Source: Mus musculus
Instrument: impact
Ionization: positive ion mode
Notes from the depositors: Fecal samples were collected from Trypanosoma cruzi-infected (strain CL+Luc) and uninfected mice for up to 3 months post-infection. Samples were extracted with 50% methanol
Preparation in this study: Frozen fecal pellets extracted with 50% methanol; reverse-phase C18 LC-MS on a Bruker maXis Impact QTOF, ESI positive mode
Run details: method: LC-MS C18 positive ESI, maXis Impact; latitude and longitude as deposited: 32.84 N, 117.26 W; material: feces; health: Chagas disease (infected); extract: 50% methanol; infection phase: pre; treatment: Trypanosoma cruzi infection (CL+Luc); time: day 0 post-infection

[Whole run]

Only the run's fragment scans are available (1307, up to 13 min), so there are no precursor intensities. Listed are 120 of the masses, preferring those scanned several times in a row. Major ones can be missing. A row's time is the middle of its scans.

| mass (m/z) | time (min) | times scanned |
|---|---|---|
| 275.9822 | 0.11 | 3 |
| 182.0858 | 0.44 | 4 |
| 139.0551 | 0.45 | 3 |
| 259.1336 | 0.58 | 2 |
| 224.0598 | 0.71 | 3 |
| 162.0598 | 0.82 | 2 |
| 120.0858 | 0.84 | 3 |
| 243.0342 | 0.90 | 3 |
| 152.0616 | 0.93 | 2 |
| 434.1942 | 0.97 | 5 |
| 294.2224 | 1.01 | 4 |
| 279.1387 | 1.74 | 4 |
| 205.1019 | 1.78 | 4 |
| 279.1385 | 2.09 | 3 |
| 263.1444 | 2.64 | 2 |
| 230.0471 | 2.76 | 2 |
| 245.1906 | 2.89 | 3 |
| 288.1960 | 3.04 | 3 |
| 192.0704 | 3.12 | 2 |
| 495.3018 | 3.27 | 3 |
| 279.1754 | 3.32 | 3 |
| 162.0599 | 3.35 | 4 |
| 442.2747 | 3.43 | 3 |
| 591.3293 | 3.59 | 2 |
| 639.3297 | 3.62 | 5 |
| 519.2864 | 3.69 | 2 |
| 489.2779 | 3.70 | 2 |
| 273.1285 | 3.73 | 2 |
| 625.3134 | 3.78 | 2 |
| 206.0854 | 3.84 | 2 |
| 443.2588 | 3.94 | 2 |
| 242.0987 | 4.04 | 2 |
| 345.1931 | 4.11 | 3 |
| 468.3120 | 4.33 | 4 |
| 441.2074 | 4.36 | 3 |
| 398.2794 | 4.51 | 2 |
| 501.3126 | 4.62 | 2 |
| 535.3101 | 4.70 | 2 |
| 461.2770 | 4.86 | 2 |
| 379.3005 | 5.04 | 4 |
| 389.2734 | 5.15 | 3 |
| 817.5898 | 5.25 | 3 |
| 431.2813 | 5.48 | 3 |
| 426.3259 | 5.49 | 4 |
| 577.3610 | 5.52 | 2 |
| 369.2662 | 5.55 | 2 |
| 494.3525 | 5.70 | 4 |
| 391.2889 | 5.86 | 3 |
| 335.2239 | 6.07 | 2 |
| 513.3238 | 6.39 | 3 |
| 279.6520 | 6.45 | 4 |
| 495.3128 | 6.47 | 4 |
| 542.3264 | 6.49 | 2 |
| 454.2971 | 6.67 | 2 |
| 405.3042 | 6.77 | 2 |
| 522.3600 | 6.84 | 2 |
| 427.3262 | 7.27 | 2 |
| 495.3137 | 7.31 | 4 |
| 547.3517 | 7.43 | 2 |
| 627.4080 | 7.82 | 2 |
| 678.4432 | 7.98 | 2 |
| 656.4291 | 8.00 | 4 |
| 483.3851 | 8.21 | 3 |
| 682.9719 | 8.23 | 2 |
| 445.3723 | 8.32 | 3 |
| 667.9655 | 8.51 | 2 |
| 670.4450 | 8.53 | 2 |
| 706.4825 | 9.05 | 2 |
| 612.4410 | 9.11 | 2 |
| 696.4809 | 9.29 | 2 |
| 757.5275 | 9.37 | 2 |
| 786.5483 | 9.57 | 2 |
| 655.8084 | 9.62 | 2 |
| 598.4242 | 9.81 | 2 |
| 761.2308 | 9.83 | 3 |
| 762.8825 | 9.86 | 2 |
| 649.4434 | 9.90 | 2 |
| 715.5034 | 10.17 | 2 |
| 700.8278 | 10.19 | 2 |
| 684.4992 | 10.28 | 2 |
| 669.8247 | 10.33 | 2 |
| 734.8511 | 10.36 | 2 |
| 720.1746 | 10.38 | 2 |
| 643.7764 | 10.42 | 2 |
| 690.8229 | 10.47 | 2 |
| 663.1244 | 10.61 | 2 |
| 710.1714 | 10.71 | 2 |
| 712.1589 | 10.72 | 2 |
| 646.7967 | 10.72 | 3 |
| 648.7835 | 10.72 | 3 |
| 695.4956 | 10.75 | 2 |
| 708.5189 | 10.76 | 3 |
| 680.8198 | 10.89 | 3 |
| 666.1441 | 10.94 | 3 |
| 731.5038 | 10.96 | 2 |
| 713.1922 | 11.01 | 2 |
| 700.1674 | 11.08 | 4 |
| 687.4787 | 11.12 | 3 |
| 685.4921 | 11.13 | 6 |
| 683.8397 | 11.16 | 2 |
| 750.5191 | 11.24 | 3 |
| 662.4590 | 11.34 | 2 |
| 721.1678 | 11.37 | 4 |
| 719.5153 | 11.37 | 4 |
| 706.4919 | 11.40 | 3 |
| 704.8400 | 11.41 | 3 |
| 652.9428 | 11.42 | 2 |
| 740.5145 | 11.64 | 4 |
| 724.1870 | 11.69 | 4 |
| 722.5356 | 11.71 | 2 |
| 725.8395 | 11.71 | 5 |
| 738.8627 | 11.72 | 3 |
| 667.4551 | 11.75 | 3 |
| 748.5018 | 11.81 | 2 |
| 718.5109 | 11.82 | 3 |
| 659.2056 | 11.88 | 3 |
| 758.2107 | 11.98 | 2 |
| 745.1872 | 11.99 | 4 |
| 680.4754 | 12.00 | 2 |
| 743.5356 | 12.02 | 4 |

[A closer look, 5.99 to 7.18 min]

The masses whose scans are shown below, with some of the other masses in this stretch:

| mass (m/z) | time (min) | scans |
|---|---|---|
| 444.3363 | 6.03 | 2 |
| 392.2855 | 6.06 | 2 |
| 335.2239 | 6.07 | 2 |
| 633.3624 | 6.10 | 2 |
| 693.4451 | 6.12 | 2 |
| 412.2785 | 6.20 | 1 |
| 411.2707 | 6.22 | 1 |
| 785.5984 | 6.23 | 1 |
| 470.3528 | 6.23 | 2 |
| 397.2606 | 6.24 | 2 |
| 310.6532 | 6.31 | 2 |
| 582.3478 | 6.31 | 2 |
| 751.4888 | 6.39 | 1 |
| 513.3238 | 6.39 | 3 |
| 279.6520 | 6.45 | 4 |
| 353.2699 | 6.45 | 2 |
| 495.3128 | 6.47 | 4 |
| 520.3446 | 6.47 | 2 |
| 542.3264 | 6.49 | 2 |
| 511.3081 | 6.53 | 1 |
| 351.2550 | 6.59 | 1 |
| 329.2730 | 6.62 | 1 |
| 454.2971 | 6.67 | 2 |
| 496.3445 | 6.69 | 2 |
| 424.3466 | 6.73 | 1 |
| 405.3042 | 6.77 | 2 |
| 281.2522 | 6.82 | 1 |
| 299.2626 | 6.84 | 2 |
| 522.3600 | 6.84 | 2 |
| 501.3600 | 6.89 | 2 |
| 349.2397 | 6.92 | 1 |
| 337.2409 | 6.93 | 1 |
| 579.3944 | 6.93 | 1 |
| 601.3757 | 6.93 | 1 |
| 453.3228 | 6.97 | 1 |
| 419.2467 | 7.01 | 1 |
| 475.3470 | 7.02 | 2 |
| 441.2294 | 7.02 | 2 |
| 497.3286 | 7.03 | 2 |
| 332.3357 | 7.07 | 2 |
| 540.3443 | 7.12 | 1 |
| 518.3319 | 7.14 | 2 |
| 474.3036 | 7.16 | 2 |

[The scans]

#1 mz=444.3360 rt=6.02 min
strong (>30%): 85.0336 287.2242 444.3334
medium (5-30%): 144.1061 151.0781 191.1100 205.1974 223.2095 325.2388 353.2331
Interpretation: Tentative composition C24H46NO6+.

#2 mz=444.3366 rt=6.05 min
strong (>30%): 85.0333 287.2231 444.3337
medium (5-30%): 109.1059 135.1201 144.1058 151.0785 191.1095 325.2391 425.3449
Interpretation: Tentative composition C24H46NO6+. Some main peaks are unassigned, so the spectrum may be mixed.

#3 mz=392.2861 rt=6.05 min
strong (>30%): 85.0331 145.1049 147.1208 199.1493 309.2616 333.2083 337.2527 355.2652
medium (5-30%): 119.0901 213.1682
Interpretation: Tentative composition C23H38NO4+. Some main peaks are unassigned, so the spectrum may be mixed.

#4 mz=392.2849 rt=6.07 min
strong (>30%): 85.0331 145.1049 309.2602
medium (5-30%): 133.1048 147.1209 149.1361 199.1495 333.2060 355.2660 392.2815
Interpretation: Tentative composition C23H38NO4+. Some main peaks are unassigned, so the spectrum may be mixed.

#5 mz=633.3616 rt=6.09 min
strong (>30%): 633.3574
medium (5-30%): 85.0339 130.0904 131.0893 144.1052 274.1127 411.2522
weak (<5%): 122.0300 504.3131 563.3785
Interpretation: Not annotated.

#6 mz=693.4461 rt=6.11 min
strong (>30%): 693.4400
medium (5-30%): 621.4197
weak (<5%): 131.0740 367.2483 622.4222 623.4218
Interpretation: Tentative composition C33H66NaO13+. Another ion of the same compound would help confirm this. (p = 0.65)

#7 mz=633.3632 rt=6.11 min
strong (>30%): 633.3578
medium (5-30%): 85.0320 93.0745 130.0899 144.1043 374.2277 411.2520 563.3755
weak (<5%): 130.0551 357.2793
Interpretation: Unassigned.

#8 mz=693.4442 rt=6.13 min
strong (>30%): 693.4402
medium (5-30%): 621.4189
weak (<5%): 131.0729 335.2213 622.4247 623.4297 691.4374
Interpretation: Ion C33H66NaO13+, likely [M+Na]+ of C33H66O13; structure open. Another ion of the same compound would help confirm this. (p = 0.84)

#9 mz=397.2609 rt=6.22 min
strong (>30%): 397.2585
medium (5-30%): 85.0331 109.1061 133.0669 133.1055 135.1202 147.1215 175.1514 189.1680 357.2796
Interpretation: No annotation.

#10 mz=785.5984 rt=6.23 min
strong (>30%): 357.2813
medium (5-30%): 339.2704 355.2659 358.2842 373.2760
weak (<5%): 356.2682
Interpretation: Composition C48H81O8+; not identified further. (p = 1.00). Likely class: Steroids and steroid derivatives.
Assigned peaks: 373.2760 C24H37O3+ | 357.2813 C24H37O2+ | 355.2659 C24H35O2+ | 339.2704 C24H35O+

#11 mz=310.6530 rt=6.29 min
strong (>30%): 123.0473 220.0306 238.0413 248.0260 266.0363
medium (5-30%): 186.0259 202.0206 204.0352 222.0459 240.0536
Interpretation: No annotation.

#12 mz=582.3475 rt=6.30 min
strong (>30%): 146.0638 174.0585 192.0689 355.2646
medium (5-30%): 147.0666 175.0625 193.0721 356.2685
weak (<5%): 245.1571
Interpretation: Composition C34H48NO7+; not identified further. A better scan would help confirm this. Some main peaks are unassigned, so the spectrum may be mixed.

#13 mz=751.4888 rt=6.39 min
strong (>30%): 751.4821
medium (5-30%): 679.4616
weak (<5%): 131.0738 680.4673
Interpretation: Tentative composition C36H72NaO14+. Another ion of the same compound would help confirm this. (p = 0.76)

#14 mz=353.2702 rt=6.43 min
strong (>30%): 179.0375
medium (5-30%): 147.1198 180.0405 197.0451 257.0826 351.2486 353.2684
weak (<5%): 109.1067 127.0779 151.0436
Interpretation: Tentative composition C21H37O4+. A better scan would help confirm this. Some main peaks are unassigned, so the spectrum may be mixed.

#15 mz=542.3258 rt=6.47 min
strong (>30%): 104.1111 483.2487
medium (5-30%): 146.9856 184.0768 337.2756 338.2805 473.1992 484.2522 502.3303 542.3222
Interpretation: Ion C26H50NNaO7P+, likely [M+Na]+ of C26H50NO7P; structure open. (p = 0.99). Likely class: Glycerophospholipids.
Assigned peaks: 542.3222 C26H50NNaO7P+ precursor | 483.2487 C23H41NaO7P+ (loss of C3H9N) | 184.0768 C12H10NO+ | 146.9856 C4H4O4P+

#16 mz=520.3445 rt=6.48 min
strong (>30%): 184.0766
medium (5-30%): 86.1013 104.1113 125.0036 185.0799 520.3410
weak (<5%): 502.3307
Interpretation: Elutes with scan 15, and together they fit one molecule, C26H50NO7P, as [M+Na]+ there and [M+H]+ here. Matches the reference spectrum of LPC 18:2: C26H50NO7P, ion [M+H]+.
Assigned peaks: 520.3410 C26H51NO7P+ precursor | 502.3307 C26H49NO6P+ (loss of H2O) | 184.0766 C12H10NO+

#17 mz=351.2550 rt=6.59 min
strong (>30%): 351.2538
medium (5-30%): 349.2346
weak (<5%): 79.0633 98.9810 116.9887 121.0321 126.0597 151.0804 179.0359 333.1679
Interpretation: Tentative composition C19H36NaO4+. Another ion of the same compound would help confirm this.

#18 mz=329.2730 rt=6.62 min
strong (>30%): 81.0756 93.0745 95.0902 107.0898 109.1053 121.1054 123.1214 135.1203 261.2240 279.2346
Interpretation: Composition C19H37O4+; not identified further. Some main peaks are unassigned, so the spectrum may be mixed.

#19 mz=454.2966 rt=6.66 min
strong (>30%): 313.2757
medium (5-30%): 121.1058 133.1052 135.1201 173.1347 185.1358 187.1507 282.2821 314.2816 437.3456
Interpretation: Lipid: LPE 16:0 (C21H44NO7P, [M+H]+).
Assigned peaks: 313.2757 C19H37O3+ | 282.2821 C18H36NO+ | 187.1507 C14H19+ | 173.1347 C13H17+

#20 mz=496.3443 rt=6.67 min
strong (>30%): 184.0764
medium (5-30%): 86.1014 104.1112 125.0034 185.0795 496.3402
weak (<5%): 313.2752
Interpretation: Composition C24H51NO7P+; not identified further. (p = 0.99).
Assigned peaks: 496.3402 C24H51NO7P+ precursor | 313.2752 C19H37O3+ | 184.0764 C12H10NO+

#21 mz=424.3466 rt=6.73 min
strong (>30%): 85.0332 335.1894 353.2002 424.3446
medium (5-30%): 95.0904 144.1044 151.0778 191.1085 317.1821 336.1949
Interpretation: Tentative composition C25H46NO4+. A better scan would help confirm this. Some main peaks are unassigned, so the spectrum may be mixed.

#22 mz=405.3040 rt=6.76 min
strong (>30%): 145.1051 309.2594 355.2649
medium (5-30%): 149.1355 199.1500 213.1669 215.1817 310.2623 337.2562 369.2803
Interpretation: Tentatively methyl (3alpha)-3-hydroxy-12-oxocholan-24-oate, COC(=O)CCC(C)C1CCC2C3CCC4CC(O)CCC4(C)C3CC(=O)C12C (C25H40O4, [M+H]+). A better scan would help confirm this. (p = 0.55).
Chance of each structure for C25H40O4 [M+H]+: methyl (3alpha)-3-hydroxy-12-oxocholan-24-oate, COC(=O)CCC(C)C1CCC2C3CCC4CC(O)CCC4(C)C3CC(=O)C12C, p=55% | 7b-Hydroxy-3-oxo-5b-cholan-24-oate, COC(=O)CCC(C)C1CCC2C3C(O)CC4CC(=O)CCC4(C)C3CCC12C, p=7% | COC(=O)CCC(C)C1CCC2C3CCC4CCCCC4(C)C3C(O)C(=O)C12C, p=7% | COC1CCC2(C)C(CCC3C2CC(=O)C2(C)C(C(C)CCC(=O)O)CCC32)C1, p=3% | none of these, p=28%
Assigned peaks: 369.2803 C25H37O2+ (loss of 2 H2O) | 355.2649 C24H35O2+ | 337.2562 C24H33O+ | 309.2594 C23H33+ | 215.1817 C16H23+ | 213.1669 C16H21+ | 199.1500 C15H19+

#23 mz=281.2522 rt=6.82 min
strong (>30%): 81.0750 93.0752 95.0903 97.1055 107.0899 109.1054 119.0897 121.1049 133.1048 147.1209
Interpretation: No confident match or formula.

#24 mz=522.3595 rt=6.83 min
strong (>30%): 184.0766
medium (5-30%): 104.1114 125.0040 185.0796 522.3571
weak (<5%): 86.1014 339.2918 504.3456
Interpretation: Composition C26H53NO7P+; not identified further. (p = 1.00).
Assigned peaks: 522.3571 C26H53NO7P+ precursor | 504.3456 C26H51NO6P+ (loss of H2O) | 339.2918 C21H39O3+ | 184.0766 C12H10NO+

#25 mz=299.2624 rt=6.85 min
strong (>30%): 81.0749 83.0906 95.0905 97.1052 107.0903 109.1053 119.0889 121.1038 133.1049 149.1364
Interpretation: Tentative composition C18H35O3+. A better scan would help confirm this. Some main peaks are unassigned, so the spectrum may be mixed.

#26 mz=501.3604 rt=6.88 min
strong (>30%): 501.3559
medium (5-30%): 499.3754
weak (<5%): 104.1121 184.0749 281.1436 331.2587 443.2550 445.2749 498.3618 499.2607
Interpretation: Tentative composition C29H50NaO5+. Another ion of the same compound would help confirm this.

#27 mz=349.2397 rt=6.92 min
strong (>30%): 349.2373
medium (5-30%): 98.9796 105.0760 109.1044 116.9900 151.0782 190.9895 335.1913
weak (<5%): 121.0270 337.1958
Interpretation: Tentative composition C21H33O4+. A better scan would help confirm this.

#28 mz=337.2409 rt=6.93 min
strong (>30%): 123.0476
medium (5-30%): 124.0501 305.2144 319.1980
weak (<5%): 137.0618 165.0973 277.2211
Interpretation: Tentative composition C20H33O4+. Some main peaks are unassigned, so the spectrum may be mixed.

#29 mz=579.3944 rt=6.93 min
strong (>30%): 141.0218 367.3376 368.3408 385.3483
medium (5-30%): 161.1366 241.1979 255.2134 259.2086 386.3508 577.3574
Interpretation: Composition C33H55O8+; not identified further. (p = 0.99).
Assigned peaks: 385.3483 C27H45O+ | 367.3376 C27H43+ | 259.2086 C18H27O+ | 255.2134 C19H27+ | 241.1979 C18H25+

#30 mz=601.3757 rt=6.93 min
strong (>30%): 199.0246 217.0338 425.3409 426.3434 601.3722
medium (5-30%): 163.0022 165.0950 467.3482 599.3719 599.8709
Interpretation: Composition C33H54NaO8+; not identified further. (p = 0.97). Likely class: Steroids and steroid derivatives. Another ion of the same compound would help confirm this.
Assigned peaks: 601.3722 C33H54NaO8+ precursor | 467.3482 C29H48NaO3+ | 425.3409 C27H46NaO2+ | 199.0246 C8H7O6+

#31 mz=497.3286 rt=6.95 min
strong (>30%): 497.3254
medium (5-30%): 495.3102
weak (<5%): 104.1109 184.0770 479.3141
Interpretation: Tentative composition C29H46NaO5+. A better scan would help confirm this.

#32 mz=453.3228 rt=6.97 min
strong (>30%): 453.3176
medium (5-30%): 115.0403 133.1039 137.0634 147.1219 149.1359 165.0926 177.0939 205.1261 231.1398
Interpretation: Tentative composition C24H46NaO6+. A better scan would help confirm this.

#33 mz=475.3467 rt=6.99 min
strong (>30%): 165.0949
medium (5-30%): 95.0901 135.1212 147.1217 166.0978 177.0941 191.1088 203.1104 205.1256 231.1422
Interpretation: Tentative composition C29H47O5+. Another ion of the same compound would help confirm this. Some main peaks are unassigned, so the spectrum may be mixed.

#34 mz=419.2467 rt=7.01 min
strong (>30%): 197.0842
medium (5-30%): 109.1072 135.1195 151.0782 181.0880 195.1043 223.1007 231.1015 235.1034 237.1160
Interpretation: Tentative composition C24H35O6+. A better scan would help confirm this. Some main peaks are unassigned, so the spectrum may be mixed.

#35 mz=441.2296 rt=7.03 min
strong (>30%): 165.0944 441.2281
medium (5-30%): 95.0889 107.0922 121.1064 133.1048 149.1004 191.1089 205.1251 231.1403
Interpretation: Composition C24H34NaO6+; not identified further. A better scan would help confirm this.

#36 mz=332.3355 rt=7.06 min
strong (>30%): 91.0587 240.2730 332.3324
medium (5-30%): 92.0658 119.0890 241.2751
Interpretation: Composition C23H42N+; not identified further. A better scan would help confirm this. Some main peaks are unassigned, so the spectrum may be mixed.

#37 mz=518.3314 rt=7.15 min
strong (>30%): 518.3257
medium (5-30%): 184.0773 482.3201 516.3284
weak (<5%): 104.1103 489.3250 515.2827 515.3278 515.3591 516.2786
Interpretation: Tentative composition C26H49NO7P+. A better scan would help confirm this.

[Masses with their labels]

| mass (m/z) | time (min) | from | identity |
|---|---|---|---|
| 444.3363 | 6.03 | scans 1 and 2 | tentatively C24H46NO6+ |
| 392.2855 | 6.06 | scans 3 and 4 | tentatively C23H38NO4+ (the spectrum may be mixed) |
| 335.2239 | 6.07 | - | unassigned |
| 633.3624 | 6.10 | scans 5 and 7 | unassigned |
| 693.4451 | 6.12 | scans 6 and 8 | probably C33H66O13 [M+Na]+ |
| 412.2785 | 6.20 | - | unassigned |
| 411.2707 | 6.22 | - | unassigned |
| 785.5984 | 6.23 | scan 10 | C48H81O8+ |
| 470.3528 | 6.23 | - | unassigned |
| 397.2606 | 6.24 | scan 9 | unassigned |
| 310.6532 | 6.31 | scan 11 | unassigned |
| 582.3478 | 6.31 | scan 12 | probably C34H48NO7+ (the spectrum may be mixed) |
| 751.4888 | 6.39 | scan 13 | tentatively C36H72NaO14+ |
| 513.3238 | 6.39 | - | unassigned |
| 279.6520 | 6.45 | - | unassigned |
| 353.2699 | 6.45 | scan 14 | tentatively C21H37O4+ (the spectrum may be mixed) |
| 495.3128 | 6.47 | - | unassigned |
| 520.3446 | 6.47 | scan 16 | putatively LPC 18:2, C26H50NO7P [M+H]+ |
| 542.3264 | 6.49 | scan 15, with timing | probably [M+Na]+ of the molecule that gives 520.3446 (putatively LPC 18:2) |
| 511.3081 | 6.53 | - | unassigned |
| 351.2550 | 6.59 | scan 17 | tentatively C19H36NaO4+ |
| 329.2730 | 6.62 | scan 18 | probably C19H37O4+ (the spectrum may be mixed) |
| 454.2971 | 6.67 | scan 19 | LPE 16:0, C21H44NO7P [M+H]+ |
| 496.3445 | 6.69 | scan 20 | C24H51NO7P+ |
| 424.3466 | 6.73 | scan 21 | tentatively C25H46NO4+ (the spectrum may be mixed) |
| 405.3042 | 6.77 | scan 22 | tentatively methyl (3alpha)-3-hydroxy-12-oxocholan-24-oate, C25H40O4 [M+H]+ |
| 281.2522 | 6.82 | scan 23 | unassigned |
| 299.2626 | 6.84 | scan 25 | tentatively C18H35O3+ (the spectrum may be mixed) |
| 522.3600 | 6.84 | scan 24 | C26H53NO7P+ |
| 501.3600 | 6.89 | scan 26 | tentatively C29H50NaO5+ |
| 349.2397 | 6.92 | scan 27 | tentatively C21H33O4+ |
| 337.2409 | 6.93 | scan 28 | tentatively C20H33O4+ (the spectrum may be mixed) |
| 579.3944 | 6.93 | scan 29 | C33H55O8+ |
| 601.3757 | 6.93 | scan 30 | probably C33H54NaO8+ |
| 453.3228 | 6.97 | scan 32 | tentatively C24H46NaO6+ |
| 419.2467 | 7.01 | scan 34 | tentatively C24H35O6+ (the spectrum may be mixed) |
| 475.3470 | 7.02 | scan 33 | tentatively C29H47O5+ (the spectrum may be mixed) |
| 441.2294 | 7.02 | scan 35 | probably C24H34NaO6+ |
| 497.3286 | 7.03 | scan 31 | tentatively C29H46NaO5+ |
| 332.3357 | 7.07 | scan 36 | probably C23H42N+ (the spectrum may be mixed) |
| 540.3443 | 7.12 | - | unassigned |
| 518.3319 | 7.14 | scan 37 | tentatively C26H49NO7P+ |
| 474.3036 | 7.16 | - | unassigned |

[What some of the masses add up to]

- At 6.47 min, 2 masses probably come from one molecule, putatively LPC 18:2 (C26H50NO7P): 520.3446 [M+H]+ and 542.3264 [M+Na]+.